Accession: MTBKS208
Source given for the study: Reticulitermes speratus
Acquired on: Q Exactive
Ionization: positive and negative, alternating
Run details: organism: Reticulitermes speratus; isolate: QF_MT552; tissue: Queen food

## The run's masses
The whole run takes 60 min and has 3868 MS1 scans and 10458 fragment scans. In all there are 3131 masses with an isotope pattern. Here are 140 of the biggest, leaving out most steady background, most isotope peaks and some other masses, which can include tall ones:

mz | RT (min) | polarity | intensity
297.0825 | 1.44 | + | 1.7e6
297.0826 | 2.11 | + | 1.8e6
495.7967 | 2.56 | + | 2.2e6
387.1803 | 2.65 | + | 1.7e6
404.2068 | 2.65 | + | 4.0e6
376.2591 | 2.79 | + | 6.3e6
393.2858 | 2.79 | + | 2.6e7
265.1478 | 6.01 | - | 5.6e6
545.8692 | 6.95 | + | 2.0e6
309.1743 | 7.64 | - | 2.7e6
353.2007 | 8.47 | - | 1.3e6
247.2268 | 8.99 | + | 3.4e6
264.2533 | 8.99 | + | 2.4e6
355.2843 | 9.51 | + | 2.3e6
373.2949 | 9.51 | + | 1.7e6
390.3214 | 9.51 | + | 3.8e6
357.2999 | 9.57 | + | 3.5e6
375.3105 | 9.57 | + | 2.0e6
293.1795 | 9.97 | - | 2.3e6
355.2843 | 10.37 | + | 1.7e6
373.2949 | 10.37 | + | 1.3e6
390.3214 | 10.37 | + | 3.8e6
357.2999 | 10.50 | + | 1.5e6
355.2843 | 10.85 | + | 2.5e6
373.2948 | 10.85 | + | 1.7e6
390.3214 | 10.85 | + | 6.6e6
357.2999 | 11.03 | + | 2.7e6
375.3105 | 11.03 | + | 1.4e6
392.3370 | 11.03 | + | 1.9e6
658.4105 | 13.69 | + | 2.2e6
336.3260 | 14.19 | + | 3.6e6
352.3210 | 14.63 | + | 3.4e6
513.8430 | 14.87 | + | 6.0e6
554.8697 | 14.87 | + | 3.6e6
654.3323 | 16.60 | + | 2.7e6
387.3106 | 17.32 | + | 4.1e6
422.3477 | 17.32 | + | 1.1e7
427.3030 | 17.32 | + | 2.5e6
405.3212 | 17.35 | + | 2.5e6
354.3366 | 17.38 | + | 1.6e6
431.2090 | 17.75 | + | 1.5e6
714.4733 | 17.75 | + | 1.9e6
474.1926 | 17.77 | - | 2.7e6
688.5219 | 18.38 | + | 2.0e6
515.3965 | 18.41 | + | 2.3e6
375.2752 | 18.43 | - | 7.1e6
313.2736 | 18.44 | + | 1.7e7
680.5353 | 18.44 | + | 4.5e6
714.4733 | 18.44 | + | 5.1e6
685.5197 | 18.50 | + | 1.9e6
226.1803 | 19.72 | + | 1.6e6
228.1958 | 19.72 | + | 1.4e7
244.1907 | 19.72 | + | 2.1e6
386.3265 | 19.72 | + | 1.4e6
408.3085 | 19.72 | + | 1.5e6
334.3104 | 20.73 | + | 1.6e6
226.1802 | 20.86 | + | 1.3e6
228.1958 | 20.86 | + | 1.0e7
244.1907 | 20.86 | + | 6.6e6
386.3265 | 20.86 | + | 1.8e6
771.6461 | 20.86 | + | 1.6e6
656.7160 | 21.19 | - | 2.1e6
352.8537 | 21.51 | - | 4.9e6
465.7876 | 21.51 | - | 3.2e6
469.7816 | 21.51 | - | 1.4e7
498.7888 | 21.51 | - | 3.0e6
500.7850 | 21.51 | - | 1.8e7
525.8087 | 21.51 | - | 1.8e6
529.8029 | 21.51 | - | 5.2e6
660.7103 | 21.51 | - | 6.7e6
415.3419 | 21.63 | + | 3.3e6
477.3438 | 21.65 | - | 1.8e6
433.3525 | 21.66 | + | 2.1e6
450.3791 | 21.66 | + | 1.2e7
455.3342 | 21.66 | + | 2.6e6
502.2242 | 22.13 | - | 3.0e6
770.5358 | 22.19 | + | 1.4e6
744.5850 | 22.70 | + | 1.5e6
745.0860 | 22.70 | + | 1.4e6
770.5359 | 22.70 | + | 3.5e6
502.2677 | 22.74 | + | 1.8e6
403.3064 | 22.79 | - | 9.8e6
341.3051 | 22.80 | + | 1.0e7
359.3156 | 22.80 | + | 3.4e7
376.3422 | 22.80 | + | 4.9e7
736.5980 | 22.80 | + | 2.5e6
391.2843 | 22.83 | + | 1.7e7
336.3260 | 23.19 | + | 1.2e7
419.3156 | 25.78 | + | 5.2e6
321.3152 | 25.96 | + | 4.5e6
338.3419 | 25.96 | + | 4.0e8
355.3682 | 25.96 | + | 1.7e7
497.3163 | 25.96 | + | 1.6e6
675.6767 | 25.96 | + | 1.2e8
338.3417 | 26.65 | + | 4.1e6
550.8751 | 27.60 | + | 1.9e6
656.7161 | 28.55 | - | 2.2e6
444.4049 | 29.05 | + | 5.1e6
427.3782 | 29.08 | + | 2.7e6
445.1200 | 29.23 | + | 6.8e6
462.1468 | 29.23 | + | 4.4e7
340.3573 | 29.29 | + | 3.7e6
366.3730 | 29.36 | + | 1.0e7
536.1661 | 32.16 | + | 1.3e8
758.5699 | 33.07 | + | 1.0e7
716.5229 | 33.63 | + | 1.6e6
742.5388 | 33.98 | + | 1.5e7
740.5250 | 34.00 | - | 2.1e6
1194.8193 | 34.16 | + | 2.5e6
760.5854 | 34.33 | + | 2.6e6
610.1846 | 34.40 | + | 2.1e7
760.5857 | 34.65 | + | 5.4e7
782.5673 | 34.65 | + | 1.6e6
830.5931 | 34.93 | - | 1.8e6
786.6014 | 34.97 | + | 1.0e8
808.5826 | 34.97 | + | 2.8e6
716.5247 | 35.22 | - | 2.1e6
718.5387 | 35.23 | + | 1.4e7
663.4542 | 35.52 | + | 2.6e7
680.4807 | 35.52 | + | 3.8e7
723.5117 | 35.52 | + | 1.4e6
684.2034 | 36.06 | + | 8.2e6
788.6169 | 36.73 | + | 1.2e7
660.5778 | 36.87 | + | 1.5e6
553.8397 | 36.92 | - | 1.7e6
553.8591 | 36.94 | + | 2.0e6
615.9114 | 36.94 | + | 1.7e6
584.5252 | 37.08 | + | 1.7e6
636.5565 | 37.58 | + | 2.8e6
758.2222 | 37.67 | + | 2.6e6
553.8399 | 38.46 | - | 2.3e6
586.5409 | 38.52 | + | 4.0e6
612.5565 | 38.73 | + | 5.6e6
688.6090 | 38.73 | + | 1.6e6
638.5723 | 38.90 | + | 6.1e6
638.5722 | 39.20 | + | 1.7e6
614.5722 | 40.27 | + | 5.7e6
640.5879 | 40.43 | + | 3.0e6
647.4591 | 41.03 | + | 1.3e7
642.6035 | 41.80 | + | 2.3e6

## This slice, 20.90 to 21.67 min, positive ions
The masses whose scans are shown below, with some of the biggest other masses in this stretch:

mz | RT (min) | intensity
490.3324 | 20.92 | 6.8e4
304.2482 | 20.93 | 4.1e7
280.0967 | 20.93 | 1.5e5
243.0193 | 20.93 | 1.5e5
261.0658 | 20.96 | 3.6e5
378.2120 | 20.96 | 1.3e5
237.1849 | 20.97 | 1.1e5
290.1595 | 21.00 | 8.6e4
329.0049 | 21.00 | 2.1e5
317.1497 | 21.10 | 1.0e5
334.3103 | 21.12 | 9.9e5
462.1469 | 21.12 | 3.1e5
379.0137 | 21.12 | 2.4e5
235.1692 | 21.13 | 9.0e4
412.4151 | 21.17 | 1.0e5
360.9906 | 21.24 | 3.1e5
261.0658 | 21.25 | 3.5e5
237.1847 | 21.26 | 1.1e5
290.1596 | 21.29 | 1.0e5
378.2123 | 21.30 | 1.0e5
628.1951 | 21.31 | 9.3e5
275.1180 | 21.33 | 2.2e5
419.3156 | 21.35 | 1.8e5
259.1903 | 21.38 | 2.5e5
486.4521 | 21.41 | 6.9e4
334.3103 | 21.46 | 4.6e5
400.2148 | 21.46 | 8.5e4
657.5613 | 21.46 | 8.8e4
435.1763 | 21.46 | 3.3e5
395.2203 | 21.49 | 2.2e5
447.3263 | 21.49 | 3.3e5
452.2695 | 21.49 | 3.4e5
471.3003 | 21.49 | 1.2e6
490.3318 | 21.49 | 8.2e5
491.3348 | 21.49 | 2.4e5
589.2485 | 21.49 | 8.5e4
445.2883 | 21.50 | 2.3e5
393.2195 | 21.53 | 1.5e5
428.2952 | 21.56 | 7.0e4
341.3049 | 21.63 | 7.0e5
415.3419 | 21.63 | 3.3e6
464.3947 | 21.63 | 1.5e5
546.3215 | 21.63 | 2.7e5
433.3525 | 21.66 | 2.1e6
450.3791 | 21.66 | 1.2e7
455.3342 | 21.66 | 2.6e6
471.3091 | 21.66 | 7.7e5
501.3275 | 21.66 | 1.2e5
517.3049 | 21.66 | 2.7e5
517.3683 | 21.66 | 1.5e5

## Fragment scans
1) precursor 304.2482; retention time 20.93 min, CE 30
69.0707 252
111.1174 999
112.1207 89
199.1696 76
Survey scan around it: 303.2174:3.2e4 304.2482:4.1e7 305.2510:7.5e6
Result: Likely 2,2,4-Trimethyl-1,3-pentadienol diisobutyrate, CC(C)C(=O)OCC(C)(C)C(OC(=O)C(C)C)C(C)C (C16H30O4, [M+NH4]+). Confidence 0.87. Class: Carboxylic acids and derivatives.
Possible structures for C16H30O4 [M+NH4]+ (probability): 87% 2,2,4-Trimethyl-1,3-pentadienol diisobutyrate, CC(C)C(=O)OCC(C)(C)C(OC(=O)C(C)C)C(C)C | 4% (3-butanoyloxy-2,2,4-trimethylpentyl) butanoate, CCCC(=O)OCC(C)(C)C(OC(=O)CCC)C(C)C | 9% other
Peak formulas, by exact mass: m/z 69.0707 C5H9+ | m/z 111.1174 C8H15+ | m/z 199.1696 C12H23O2+

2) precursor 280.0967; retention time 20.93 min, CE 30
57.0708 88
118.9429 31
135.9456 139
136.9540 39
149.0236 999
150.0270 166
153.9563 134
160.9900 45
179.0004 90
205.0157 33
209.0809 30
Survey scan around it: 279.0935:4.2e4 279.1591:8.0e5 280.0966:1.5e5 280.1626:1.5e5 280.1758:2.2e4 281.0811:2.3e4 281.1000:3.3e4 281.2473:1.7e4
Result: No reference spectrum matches. Formula candidates: C17H14NO3+ 0.29. The spectrum may be mixed.

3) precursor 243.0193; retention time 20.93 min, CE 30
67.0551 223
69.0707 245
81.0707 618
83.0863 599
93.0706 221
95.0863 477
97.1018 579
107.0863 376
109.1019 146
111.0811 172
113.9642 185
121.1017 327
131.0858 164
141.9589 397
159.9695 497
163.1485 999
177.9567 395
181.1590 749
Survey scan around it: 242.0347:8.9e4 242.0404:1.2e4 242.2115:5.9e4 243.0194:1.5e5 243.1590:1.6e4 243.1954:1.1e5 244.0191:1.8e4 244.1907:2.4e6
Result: Reads as inorganic or metal-containing ion. A better scan would help confirm this. Confidence 0.78.

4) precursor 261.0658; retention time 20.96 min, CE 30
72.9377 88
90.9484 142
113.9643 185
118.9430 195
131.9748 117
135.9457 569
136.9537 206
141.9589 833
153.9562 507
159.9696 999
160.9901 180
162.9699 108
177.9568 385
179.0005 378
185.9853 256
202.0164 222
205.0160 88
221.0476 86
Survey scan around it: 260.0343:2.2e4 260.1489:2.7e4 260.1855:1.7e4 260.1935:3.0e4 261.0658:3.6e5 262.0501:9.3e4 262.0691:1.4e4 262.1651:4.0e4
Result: Probably not a sample metabolite as such: iron adduct ion, FeC9H19NO4+. Confidence 0.83.

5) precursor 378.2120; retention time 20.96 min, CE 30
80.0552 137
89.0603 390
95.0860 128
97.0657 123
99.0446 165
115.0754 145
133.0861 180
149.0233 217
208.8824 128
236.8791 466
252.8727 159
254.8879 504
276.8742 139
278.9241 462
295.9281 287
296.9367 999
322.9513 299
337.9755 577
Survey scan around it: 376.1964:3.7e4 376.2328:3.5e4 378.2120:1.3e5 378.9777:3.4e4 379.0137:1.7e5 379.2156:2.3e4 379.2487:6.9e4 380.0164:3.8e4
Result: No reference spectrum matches. No formula scored well.

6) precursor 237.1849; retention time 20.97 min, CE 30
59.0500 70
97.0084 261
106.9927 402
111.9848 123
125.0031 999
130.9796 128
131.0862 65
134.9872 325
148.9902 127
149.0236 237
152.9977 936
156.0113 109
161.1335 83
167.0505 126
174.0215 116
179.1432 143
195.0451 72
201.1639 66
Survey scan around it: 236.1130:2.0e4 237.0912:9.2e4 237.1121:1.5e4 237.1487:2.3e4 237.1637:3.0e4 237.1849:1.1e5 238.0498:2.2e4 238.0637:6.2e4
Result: Tentative composition C15H25O2+. The call may need more than this one scan. Much of the strong signal is not assigned to this ion. The spectrum may be mixed.

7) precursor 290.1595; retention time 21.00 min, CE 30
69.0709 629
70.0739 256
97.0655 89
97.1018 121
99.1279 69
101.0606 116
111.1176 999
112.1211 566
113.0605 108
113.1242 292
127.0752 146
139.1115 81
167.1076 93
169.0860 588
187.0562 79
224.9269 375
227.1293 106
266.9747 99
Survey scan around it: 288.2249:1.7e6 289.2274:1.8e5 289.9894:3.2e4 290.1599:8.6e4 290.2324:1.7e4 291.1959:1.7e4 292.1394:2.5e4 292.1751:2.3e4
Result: Tentative composition C13H24NO6+. Confidence 0.64.
Peak formulas, by exact mass: m/z 69.0709 C5H9+ | m/z 97.0655 C6H9O+ | m/z 97.1018 C7H13+ | m/z 101.0606 C5H9O2+ | m/z 111.1176 C8H15+ | m/z 113.0605 C6H9O2+ | m/z 127.0752 C7H11O2+ | m/z 139.1115 C9H15O+ | m/z 167.1076 C10H15O2+ | m/z 169.0860 C9H13O3+ | m/z 227.1293 C12H19O4+

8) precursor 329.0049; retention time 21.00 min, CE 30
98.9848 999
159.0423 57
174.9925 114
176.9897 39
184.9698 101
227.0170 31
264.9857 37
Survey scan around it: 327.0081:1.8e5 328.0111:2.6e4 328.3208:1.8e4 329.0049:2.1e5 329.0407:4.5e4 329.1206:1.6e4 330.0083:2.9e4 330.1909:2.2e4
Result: Reads as inorganic or metal-containing ion. A better scan would help confirm this. Confidence 0.78.

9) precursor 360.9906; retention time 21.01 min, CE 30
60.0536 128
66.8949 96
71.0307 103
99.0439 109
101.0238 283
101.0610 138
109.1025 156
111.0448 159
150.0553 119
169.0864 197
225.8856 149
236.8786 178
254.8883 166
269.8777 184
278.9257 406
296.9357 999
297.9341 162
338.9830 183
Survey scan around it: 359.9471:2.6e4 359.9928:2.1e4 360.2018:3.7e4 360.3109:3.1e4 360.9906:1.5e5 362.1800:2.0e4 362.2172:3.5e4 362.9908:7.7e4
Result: Reads as inorganic or metal-containing ion. Confidence 0.80.

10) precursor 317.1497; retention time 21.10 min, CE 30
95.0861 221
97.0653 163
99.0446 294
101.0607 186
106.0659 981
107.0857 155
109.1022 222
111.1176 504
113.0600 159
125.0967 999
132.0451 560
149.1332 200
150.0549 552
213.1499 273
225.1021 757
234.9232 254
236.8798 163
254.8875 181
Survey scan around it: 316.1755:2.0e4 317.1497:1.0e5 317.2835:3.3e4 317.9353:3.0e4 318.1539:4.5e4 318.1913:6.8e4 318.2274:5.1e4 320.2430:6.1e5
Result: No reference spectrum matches. No formula scored well.

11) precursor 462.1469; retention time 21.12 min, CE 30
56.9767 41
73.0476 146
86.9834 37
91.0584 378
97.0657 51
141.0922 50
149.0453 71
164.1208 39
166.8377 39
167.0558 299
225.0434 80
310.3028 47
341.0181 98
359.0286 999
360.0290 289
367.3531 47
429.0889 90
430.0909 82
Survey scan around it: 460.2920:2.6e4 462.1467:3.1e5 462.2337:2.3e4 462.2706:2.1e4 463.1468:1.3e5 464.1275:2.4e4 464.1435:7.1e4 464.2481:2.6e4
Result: Reads as siloxane background ion. Confidence 0.95.

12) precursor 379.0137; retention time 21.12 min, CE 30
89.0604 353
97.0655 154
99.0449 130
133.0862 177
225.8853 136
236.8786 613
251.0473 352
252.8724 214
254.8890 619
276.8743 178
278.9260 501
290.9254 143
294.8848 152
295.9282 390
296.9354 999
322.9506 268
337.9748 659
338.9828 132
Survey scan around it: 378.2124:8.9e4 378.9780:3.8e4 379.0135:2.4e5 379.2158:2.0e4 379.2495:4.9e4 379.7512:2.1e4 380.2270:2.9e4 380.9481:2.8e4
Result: Reads as inorganic or metal-containing ion. Confidence 0.80.

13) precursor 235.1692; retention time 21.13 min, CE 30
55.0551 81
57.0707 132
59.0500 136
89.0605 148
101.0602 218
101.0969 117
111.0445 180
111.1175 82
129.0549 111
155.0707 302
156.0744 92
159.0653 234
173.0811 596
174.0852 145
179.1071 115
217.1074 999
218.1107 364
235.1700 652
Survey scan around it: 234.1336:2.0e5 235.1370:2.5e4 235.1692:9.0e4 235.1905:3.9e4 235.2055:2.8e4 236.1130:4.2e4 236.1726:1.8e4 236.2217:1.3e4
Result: Tentative composition C15H23O2+. The call may need more than this one scan. Much of the strong signal is not assigned to this ion. The spectrum may be mixed.

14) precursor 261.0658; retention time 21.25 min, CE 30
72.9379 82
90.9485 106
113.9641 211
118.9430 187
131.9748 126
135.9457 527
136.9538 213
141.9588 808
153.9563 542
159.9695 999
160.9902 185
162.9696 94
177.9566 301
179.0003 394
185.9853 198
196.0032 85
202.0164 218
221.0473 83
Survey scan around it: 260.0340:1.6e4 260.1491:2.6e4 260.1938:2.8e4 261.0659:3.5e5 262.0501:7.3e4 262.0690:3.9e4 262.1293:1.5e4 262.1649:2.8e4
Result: Probably not a sample metabolite as such: iron adduct ion, FeC9H19NO4+. Confidence 0.83.

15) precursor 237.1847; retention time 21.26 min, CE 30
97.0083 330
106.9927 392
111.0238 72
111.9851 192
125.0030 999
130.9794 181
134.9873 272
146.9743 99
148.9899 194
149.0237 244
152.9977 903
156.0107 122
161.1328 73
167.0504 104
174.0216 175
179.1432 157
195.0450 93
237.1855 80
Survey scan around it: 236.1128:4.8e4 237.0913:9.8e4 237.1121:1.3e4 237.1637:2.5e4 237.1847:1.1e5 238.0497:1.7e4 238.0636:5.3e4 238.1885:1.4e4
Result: Tentative composition C15H25O2+. The call may need more than this one scan. Much of the strong signal is not assigned to this ion. The spectrum may be mixed.

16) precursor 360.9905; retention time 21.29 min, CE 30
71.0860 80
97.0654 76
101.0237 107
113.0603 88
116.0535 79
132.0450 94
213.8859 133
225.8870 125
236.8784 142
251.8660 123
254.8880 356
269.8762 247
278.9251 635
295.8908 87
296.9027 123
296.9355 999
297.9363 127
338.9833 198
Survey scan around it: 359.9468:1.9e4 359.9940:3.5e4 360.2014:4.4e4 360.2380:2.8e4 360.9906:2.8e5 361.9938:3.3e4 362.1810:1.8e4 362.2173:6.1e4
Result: Reads as inorganic or metal-containing ion. Confidence 0.80.

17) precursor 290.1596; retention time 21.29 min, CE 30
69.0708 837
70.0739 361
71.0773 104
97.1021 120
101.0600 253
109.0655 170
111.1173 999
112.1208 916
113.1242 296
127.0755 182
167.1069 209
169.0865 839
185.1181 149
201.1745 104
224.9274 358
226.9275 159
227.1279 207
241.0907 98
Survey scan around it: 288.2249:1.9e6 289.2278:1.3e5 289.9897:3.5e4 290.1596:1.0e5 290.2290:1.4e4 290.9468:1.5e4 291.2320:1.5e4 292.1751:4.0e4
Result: Tentative composition C13H24NO6+. Confidence 0.64.
Peak formulas, by exact mass: m/z 69.0708 C5H9+ | m/z 97.1021 C7H13+ | m/z 101.0600 C5H9O2+ | m/z 109.0655 C7H9O+ | m/z 111.1173 C8H15+ | m/z 127.0755 C7H11O2+ | m/z 167.1069 C10H15O2+ | m/z 169.0865 C9H13O3+ | m/z 185.1181 C10H17O3+ | m/z 227.1279 C12H19O4+

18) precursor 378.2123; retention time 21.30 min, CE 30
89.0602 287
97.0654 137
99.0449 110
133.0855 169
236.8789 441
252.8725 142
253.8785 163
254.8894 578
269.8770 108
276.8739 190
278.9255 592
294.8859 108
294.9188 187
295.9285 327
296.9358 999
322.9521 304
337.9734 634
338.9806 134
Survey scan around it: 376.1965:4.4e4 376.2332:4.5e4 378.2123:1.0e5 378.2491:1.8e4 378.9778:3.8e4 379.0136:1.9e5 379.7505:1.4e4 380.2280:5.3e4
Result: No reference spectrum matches. No formula scored well.

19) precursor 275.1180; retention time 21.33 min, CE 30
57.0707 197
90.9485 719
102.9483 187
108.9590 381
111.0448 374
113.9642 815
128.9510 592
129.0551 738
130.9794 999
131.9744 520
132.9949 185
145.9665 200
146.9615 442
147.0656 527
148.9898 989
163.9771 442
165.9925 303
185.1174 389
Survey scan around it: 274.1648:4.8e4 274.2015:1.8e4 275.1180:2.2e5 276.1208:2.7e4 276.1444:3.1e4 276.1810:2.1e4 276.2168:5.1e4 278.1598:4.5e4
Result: Probably not a sample metabolite as such: iron adduct ion, FeC11H25NO3+. Confidence 0.91.

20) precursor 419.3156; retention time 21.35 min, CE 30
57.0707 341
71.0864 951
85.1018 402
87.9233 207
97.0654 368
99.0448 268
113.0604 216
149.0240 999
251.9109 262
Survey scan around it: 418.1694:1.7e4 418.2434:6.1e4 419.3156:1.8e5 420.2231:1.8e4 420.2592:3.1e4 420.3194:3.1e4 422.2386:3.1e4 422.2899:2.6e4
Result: Ion C26H43O4+, likely [M+H]+ of C26H42O4; structure open. Confidence 0.94. Class: Benzene and substituted derivatives.
Peak formulas, by exact mass: m/z 57.0707 C4H9+ | m/z 71.0864 C5H11+ | m/z 85.1018 C6H13+ | m/z 97.0654 C6H9O+ | m/z 99.0448 C5H7O2+ | m/z 113.0604 C6H9O2+ | m/z 149.0240 C8H5O3+

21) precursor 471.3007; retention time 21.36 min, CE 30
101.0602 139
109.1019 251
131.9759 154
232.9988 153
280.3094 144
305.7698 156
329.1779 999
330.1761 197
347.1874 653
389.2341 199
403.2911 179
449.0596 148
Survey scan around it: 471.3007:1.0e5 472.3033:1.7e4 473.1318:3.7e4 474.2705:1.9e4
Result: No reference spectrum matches. No formula scored well.

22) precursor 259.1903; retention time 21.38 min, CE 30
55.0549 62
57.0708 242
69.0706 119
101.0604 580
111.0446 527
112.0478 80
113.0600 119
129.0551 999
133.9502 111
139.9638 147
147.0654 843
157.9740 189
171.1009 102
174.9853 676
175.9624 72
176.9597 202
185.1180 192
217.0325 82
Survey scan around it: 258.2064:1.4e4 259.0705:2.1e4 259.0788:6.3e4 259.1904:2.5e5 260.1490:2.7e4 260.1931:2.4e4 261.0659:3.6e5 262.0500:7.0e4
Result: Ion C14H27O4+, likely [M+H]+ of C14H26O4; structure open. Confidence 0.97. Class: Fatty Acyls.
Peak formulas, by exact mass: m/z 55.0549 C4H7+ | m/z 57.0708 C4H9+ | m/z 69.0706 C5H9+ | m/z 101.0604 C5H9O2+ | m/z 111.0446 C6H7O2+ | m/z 113.0600 C6H9O2+ | m/z 129.0551 C6H9O3+ | m/z 147.0654 C6H11O4+ | m/z 185.1180 C10H17O3+

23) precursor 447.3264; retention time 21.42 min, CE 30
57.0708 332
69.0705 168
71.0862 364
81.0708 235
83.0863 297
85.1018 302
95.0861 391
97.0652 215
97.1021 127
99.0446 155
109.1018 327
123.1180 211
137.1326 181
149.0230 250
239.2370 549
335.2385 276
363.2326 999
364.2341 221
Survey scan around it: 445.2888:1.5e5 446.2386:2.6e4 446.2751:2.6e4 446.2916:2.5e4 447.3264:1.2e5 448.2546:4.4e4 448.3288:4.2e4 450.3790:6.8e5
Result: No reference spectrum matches. Formula candidates: C31H43O2+ 0.60. Under C31H43O2+: fragment formulas: 363.2326 C25H31O2+, 335.2385 C24H31O+, 239.2370 C16H31O+, 137.1326 C10H17+, 123.1180 C9H15+, 109.1018 C8H13+, 99.0446 C5H7O2+, 97.1021 C7H13+, 97.0652 C6H9O+, 95.0861 C7H11+, 85.1018 C6H13+, 83.0863 C6H11+, 81.0708 C6H9+, 71.0862 C5H11+, 69.0705 C5H9+, 57.0708 C4H9+.

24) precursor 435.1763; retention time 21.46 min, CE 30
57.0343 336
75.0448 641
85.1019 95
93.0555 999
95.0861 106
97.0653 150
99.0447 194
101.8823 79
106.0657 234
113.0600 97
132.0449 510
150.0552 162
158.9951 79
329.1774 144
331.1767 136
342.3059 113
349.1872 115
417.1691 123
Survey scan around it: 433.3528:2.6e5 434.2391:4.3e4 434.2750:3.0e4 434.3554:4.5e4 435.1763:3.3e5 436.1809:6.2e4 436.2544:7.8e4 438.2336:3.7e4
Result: Tentative composition C21H27N2O8+. Confidence 0.63.
Possible structures for C21H26N2O8 [M+H]+ (probability): 18% O=C(Nc1ccc(Cc2ccc(NC(=O)OCC(O)CO)cc2)cc1)OCC(O)CO (in silico) | 82% other
Peak formulas, by exact mass: m/z 57.0343 C3H5O+ | m/z 75.0448 C3H7O2+ | m/z 85.1019 C6H13+ | m/z 93.0555 C3H9O3+ | m/z 95.0861 C7H11+ | m/z 97.0653 C6H9O+ | m/z 99.0447 C5H7O2+ | m/z 106.0657 C7H8N+ | m/z 113.0600 C6H9O2+ | m/z 132.0449 C8H6NO+ | m/z 150.0552 C8H8NO2+

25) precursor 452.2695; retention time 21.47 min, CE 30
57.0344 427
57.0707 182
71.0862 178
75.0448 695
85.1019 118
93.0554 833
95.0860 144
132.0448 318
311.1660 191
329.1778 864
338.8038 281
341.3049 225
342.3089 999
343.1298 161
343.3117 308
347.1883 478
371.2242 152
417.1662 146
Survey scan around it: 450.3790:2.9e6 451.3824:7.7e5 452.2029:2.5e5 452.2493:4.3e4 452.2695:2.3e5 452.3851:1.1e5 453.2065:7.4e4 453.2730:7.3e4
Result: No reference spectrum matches. No formula scored well. The spectrum may be mixed.

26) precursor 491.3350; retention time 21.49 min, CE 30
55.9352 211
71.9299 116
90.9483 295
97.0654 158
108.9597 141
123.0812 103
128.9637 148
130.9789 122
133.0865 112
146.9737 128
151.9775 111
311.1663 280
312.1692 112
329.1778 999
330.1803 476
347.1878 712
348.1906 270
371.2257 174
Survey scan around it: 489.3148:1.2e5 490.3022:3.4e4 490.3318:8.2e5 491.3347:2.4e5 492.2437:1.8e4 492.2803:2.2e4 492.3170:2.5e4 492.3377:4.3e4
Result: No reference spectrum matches. No formula scored well.

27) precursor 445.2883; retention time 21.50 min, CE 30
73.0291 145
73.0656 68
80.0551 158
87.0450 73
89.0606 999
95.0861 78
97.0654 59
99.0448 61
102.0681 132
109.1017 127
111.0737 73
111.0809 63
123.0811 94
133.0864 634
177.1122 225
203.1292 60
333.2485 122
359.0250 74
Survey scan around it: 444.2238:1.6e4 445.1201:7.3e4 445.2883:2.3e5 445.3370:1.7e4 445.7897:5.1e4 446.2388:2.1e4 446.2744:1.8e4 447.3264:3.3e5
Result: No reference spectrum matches. No formula scored well.

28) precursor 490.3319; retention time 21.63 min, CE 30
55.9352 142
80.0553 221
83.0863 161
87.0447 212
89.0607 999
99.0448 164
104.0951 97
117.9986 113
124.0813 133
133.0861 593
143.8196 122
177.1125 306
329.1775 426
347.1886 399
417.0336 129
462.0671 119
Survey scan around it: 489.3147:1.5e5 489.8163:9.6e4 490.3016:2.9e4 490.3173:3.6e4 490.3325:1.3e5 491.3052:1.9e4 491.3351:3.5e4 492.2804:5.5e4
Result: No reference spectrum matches. No formula scored well. The spectrum may be mixed.

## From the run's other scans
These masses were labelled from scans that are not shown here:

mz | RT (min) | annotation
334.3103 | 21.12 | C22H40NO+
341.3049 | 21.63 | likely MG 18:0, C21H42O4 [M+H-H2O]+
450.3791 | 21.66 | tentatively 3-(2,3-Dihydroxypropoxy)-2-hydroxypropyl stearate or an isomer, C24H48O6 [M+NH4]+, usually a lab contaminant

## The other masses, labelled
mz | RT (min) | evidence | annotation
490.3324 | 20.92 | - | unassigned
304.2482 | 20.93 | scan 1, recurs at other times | likely 2,2,4-Trimethyl-1,3-pentadienol diisobutyrate, C16H30O4 [M+NH4]+, usually a lab contaminant (perhaps background, or a peak's tail)
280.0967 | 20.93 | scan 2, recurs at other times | unassigned (perhaps background, or a peak's tail)
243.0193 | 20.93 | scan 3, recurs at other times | probably an inorganic or metal-containing ion (perhaps background, or a peak's tail)
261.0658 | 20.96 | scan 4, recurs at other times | probably an iron adduct ion (perhaps background, or a peak's tail)
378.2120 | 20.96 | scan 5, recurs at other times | unassigned (perhaps background, or a peak's tail)
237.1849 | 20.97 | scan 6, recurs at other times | tentatively C15H25O2+ (the spectrum may be mixed) (perhaps background, or a peak's tail)
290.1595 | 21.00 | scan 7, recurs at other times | tentatively C13H24NO6+ (perhaps background, or a peak's tail)
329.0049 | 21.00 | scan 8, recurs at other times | probably an inorganic or metal-containing ion (perhaps background, or a peak's tail)
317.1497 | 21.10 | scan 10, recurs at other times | unassigned (perhaps background, or a peak's tail)
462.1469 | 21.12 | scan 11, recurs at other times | probably a siloxane background ion (perhaps background, or a peak's tail)
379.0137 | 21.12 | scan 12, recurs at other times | probably an inorganic or metal-containing ion (perhaps background, or a peak's tail)
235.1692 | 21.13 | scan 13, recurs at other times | tentatively C15H23O2+ (the spectrum may be mixed) (perhaps background, or a peak's tail)
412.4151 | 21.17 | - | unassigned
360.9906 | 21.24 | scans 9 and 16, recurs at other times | probably an inorganic or metal-containing ion (perhaps background, or a peak's tail)
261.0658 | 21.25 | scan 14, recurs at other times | probably an iron adduct ion (perhaps background, or a peak's tail)
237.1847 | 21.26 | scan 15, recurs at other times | tentatively C15H25O2+ (the spectrum may be mixed) (perhaps background, or a peak's tail)
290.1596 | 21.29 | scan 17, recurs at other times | tentatively C13H24NO6+ (perhaps background, or a peak's tail)
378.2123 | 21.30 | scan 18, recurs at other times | unassigned (perhaps background, or a peak's tail)
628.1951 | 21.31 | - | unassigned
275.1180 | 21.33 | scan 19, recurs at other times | probably an iron adduct ion (perhaps background, or a peak's tail)
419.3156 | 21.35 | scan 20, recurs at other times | probably C26H42O4 [M+H]+ (perhaps background, or a peak's tail)
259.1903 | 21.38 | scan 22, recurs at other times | probably C14H26O4 [M+H]+ (perhaps background, or a peak's tail)
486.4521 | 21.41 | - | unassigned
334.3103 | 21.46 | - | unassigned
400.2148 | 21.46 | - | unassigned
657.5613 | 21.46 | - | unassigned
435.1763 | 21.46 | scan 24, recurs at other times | tentatively C21H27N2O8+ (perhaps background, or a peak's tail)
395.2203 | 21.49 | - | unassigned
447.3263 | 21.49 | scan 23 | unassigned
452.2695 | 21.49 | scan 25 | unassigned
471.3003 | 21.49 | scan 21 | unassigned
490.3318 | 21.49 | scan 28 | unassigned
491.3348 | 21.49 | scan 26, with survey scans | probably an isotope peak of 490.3318
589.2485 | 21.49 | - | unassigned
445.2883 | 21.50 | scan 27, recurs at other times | unassigned (perhaps background, or a peak's tail)
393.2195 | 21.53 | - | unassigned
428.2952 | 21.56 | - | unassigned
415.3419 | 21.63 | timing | probably [M+H-H2O]+ of the molecule that gives 450.3791 (C24H48O6), usually a lab contaminant
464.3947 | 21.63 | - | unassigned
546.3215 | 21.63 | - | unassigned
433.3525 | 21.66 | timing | probably [M+H]+ of the molecule that gives 450.3791 (C24H48O6), usually a lab contaminant
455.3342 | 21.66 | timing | probably [M+Na]+ of the molecule that gives 450.3791 (C24H48O6), usually a lab contaminant
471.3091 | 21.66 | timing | probably [M+K]+ of the molecule that gives 450.3791 (C24H48O6), usually a lab contaminant
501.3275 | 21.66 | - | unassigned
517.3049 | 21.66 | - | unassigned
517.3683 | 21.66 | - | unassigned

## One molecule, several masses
- At 21.66 min, 5 masses probably come from one molecule, tentatively 3-(2,3-Dihydroxypropoxy)-2-hydroxypropyl stearate or an isomer (C24H48O6), usually a lab contaminant: 450.3791 [M+NH4]+, 433.3525 [M+H]+, 455.3342 [M+Na]+, 471.3091 [M+K]+ and 415.3419 [M+H-H2O]+.